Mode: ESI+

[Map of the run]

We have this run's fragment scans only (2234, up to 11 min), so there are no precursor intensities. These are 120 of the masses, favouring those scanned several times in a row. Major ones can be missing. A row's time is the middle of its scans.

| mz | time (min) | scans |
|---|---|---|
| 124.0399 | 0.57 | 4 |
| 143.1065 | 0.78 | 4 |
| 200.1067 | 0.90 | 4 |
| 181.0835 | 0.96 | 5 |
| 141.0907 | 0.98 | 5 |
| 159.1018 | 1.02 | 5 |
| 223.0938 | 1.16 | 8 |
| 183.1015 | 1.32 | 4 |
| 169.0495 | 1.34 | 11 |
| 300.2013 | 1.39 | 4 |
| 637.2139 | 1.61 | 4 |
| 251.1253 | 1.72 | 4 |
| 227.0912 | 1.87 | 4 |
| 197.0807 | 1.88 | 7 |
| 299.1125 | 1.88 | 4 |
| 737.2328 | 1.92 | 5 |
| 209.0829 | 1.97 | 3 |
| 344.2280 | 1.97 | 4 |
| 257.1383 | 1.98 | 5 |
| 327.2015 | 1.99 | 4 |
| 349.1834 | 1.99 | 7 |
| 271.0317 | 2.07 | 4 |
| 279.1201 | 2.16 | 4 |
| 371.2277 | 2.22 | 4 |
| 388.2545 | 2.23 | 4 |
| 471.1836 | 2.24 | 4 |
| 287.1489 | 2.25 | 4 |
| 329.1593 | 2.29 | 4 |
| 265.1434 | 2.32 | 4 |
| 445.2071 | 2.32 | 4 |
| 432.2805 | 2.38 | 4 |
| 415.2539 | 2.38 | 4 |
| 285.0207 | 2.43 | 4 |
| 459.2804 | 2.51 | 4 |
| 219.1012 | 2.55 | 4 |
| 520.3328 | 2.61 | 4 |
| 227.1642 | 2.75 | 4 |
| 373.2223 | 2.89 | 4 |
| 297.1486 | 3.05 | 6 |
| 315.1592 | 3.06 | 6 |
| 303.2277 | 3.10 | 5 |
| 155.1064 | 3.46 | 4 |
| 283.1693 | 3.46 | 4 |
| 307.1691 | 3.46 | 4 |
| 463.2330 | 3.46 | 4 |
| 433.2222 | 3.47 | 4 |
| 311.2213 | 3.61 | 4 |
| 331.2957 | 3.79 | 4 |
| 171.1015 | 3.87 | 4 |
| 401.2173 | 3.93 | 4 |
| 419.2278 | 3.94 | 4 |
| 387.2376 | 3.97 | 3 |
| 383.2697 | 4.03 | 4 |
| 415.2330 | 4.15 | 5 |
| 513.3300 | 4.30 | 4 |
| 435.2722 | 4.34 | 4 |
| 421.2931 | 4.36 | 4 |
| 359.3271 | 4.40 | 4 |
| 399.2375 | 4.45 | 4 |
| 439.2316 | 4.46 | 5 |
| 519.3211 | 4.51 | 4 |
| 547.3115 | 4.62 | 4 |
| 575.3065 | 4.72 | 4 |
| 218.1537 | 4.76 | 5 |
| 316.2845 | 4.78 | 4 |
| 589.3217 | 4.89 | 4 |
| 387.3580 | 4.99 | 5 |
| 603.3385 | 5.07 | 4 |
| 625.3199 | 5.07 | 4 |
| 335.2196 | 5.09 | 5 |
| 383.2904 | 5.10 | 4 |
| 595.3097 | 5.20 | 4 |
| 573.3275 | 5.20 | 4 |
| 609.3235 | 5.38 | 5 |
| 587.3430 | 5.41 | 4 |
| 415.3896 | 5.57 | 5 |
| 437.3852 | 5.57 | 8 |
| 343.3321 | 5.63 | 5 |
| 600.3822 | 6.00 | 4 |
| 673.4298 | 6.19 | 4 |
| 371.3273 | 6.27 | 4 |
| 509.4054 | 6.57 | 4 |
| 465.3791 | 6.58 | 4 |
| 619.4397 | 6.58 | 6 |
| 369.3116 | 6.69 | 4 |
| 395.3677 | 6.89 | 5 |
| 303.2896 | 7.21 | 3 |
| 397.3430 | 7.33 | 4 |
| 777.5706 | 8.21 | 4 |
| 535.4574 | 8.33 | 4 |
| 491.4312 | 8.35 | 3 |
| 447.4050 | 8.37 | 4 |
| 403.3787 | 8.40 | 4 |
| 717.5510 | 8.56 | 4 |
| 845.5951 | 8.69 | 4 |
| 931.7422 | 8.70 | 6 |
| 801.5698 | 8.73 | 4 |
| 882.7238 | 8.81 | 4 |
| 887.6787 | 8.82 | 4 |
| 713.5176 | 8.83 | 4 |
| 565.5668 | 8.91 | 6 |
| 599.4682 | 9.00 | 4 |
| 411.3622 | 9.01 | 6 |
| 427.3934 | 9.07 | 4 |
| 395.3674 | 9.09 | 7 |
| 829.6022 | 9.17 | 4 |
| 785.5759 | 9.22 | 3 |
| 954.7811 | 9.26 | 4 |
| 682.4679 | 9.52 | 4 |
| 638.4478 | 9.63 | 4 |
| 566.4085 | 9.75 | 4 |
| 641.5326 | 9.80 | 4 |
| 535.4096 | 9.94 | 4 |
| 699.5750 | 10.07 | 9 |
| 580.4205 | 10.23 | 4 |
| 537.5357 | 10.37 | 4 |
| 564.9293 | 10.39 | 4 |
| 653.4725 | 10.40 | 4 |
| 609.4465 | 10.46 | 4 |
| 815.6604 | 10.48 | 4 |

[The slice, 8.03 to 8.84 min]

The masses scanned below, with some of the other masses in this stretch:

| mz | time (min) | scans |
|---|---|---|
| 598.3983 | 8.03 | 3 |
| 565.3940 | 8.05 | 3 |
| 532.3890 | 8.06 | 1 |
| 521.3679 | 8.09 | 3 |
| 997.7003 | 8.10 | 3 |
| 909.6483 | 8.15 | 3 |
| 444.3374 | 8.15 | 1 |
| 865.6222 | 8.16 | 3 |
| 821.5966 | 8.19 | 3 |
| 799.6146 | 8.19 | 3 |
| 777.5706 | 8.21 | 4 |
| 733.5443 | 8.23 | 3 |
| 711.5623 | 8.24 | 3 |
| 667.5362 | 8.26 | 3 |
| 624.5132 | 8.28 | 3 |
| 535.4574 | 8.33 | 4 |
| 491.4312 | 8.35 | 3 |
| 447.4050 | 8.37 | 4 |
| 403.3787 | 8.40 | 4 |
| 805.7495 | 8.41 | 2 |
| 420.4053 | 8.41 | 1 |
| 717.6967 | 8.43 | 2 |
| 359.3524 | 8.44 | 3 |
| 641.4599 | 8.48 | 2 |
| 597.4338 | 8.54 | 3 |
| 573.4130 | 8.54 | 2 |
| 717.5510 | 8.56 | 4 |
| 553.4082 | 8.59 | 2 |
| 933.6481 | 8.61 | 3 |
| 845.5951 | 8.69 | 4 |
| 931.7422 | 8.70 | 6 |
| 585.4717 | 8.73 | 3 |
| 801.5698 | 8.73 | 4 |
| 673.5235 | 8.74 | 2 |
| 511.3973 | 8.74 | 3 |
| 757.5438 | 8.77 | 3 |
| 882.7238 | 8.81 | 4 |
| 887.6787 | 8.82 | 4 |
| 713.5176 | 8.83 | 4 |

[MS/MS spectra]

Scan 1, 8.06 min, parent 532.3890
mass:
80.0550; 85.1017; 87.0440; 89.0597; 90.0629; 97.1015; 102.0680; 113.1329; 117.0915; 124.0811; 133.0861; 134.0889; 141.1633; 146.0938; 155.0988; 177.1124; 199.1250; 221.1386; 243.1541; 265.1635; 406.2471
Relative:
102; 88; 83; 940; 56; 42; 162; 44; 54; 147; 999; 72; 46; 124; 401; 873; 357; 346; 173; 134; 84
Fragments with one fitting formula: 133.0861 C6H13O3+, 117.0915 C6H13O2+, 89.0597 C4H9O2+, 87.0440 C4H7O2+, 85.1017 C6H13+. No formula scored well. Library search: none.

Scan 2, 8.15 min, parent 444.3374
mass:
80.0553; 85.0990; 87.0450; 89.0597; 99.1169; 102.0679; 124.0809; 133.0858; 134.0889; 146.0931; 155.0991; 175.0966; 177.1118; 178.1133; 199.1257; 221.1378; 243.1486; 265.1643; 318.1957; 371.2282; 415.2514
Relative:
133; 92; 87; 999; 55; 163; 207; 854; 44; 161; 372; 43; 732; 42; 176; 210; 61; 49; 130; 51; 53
Fragments with one fitting formula: 133.0858 C6H13O3+, 99.1169 C7H15+, 89.0597 C4H9O2+. No formula scored well. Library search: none.

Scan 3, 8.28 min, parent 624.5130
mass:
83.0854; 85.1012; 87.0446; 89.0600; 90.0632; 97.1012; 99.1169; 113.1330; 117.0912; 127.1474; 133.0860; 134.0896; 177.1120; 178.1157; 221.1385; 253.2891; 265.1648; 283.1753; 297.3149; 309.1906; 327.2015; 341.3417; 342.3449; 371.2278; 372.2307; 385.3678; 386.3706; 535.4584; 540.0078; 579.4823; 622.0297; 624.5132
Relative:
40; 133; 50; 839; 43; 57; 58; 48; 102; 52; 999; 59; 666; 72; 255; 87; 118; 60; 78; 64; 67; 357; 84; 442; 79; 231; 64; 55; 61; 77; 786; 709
Fragments with one fitting formula: 133.0860 C6H13O3+, 117.0912 C6H13O2+, 99.1169 C7H15+, 89.0600 C4H9O2+, 85.1012 C6H13+. No formula scored well. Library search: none.

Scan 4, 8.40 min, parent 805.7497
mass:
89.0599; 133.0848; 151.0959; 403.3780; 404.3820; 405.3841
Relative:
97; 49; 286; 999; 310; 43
Likely formula C24H50O4 ([2M+H]+, ion C48H101O8+). This ion alone may not settle the call.

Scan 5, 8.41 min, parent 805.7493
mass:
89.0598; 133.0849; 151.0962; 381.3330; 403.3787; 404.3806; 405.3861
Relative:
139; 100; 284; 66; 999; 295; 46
Best ion formula, uncertain: C48H101O8+. This ion alone may not settle the call.

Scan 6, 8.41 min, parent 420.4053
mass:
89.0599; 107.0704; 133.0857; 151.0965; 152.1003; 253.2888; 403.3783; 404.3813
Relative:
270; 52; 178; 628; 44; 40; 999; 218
Comes out with scan 4, and the two masses fit one molecule, C24H50O4, as [2M+H]+ there and [M+NH4]+ here. Losses from the precursor: NH3 to 403.3783. [M+NH4]+ of C24H50O4; a weak lead is 2-[2-(2-octadecoxyethoxy)ethoxy]ethanol, CCCCCCCCCCCCCCCCCCOCCOCCOCCO or something close to it.

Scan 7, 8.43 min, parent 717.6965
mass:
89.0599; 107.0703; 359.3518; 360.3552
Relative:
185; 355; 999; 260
Likely formula C22H46O3 ([2M+H]+, ion C44H93O6+). This ion alone may not settle the call.

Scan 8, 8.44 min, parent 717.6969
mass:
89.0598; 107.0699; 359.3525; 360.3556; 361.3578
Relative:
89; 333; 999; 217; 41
Likely formula C22H46O3 ([2M+H]+, ion C44H93O6+). This ion alone may not settle the call.

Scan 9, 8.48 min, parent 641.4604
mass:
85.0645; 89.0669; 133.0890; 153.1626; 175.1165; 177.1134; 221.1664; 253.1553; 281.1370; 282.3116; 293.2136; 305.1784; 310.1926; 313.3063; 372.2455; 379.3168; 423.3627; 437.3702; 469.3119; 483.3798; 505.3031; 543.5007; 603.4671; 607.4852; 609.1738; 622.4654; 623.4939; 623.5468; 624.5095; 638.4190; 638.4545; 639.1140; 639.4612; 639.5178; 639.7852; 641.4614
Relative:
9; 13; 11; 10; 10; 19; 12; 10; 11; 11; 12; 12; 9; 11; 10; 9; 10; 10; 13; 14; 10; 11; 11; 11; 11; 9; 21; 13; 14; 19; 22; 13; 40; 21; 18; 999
Fragments with one fitting formula: 85.0645 C5H9O+. No formula scored well. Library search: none.

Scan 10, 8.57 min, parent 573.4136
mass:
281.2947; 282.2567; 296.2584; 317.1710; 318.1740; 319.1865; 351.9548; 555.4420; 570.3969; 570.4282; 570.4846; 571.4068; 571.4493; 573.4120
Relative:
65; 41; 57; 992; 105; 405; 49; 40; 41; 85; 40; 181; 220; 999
Best ion formula, uncertain: C35H57O6+. This scan alone may not settle the call. Some main peaks are unassigned, so the spectrum may be mixed.

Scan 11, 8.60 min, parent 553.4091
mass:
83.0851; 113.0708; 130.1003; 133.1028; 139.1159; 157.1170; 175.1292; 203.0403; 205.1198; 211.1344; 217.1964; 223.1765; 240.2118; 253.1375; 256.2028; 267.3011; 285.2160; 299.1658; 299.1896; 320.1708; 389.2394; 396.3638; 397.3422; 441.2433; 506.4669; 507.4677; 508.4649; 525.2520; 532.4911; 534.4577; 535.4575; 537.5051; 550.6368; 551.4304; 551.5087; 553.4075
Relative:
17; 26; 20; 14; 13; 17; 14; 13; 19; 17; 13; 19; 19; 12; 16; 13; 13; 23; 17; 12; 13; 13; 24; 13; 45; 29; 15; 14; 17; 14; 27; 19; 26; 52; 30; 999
Fragments with one fitting formula: 113.0708 C5H9N2O+, 83.0851 C6H11+. No formula scored well. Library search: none.

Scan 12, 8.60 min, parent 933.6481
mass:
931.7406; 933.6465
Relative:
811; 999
Best ion formula, uncertain: C48H94NaO15+. This ion alone may not settle the call.

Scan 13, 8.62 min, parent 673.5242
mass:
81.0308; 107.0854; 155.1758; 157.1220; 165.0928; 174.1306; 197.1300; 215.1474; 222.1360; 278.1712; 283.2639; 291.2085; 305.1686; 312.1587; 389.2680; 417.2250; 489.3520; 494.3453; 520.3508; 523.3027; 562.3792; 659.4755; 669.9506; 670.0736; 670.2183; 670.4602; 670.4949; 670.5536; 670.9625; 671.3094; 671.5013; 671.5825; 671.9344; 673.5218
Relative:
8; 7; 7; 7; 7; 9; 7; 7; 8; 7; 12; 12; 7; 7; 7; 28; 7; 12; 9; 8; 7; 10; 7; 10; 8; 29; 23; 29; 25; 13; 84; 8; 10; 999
Fragments with one fitting formula: 157.1220 C9H17O2+, 107.0854 C8H11+. No formula scored well. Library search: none.

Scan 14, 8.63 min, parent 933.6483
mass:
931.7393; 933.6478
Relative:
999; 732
Best ion formula, uncertain: C48H94NaO15+. This ion alone may not settle the call.

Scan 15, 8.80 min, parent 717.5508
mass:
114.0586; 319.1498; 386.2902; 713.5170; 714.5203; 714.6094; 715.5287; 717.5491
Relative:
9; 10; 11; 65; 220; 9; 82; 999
Best ion formula, uncertain: C40H77O10+. This ion alone may not settle the call.

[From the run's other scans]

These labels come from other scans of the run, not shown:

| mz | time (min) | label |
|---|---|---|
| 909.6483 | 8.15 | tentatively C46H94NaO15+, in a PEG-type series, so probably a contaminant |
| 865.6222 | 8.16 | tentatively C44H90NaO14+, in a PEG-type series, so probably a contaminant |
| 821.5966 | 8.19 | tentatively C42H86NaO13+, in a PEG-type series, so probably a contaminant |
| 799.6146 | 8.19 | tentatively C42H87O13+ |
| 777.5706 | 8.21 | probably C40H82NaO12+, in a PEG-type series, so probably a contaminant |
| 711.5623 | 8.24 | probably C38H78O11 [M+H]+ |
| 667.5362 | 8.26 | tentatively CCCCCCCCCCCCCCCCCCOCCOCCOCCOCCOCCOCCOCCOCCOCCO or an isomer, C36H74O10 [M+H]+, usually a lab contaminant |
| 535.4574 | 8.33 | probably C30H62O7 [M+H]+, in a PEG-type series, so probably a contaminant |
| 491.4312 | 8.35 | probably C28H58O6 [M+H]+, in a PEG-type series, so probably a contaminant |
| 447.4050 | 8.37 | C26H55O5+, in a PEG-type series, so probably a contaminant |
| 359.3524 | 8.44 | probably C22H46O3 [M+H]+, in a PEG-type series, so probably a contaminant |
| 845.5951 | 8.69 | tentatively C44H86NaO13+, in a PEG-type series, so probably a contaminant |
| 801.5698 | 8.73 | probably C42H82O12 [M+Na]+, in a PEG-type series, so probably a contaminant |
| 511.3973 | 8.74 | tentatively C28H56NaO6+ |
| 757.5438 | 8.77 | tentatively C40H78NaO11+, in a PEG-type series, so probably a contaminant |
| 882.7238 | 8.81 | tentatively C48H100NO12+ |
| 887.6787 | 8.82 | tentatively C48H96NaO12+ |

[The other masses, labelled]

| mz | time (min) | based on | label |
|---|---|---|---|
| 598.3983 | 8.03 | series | probably an ethoxylated polymer, in a series with steps of C2H4O |
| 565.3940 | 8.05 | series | probably an ethoxylated polymer, in a series with steps of C2H4O |
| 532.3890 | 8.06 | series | probably an ethoxylated polymer, in a series with steps of C2H4O |
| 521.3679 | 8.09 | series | probably an ethoxylated polymer, in a series with steps of C2H4O |
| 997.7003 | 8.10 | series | probably an ethoxylated polymer, in a series with steps of C2H4O |
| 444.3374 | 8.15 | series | probably an ethoxylated polymer, in a series with steps of C2H4O |
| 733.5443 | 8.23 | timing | probably [M+Na]+ of the molecule that gives 711.5623 (C38H78O11) |
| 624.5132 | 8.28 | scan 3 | no label |
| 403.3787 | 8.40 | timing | probably [M+H]+ of the molecule that gives 420.4053 (tentatively 2-[2-(2-octadecoxyethoxy)ethoxy]ethanol or an isomer), usually a lab contaminant |
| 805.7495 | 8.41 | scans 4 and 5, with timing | probably [2M+H]+ of the molecule that gives 420.4053 (tentatively 2-[2-(2-octadecoxyethoxy)ethoxy]ethanol or an isomer), usually a lab contaminant |
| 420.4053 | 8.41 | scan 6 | tentatively 2-[2-(2-octadecoxyethoxy)ethoxy]ethanol or an isomer, C24H50O4 [M+NH4]+, usually a lab contaminant |
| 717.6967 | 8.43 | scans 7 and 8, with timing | probably [2M+H]+ of the molecule that gives 359.3524 (C22H46O3), in a PEG-type series, so probably a contaminant |
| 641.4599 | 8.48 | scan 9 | no label |
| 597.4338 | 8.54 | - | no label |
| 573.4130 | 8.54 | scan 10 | tentatively C35H57O6+ (the spectrum may be mixed) |
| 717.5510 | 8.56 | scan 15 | tentatively C40H77O10+, in a PEG-type series, so probably a contaminant |
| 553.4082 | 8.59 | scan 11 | no label |
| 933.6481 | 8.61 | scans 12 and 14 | tentatively C48H94NaO15+, in a PEG-type series, so probably a contaminant |
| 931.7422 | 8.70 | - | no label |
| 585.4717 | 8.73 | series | probably an ethoxylated polymer, in a series with steps of C2H4O |
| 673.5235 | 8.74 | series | probably an ethoxylated polymer, in a series with steps of C2H4O |
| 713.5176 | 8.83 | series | probably an ethoxylated polymer, in a series with steps of C2H4O |

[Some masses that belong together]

- At 8.24 min, 2 masses probably come from one molecule, C38H78O11: 711.5623 [M+H]+ and 733.5443 [M+Na]+.
- At 8.41 min, 3 masses probably come from one molecule, tentatively 2-[2-(2-octadecoxyethoxy)ethoxy]ethanol or an isomer (C24H50O4), usually a lab contaminant: 420.4053 [M+NH4]+, 403.3787 [M+H]+ and 805.7495 [2M+H]+.
- At 8.44 min, 2 masses probably come from one molecule, C22H46O3, in a PEG-type series, so probably a contaminant: 359.3524 [M+H]+ and 717.6967 [2M+H]+.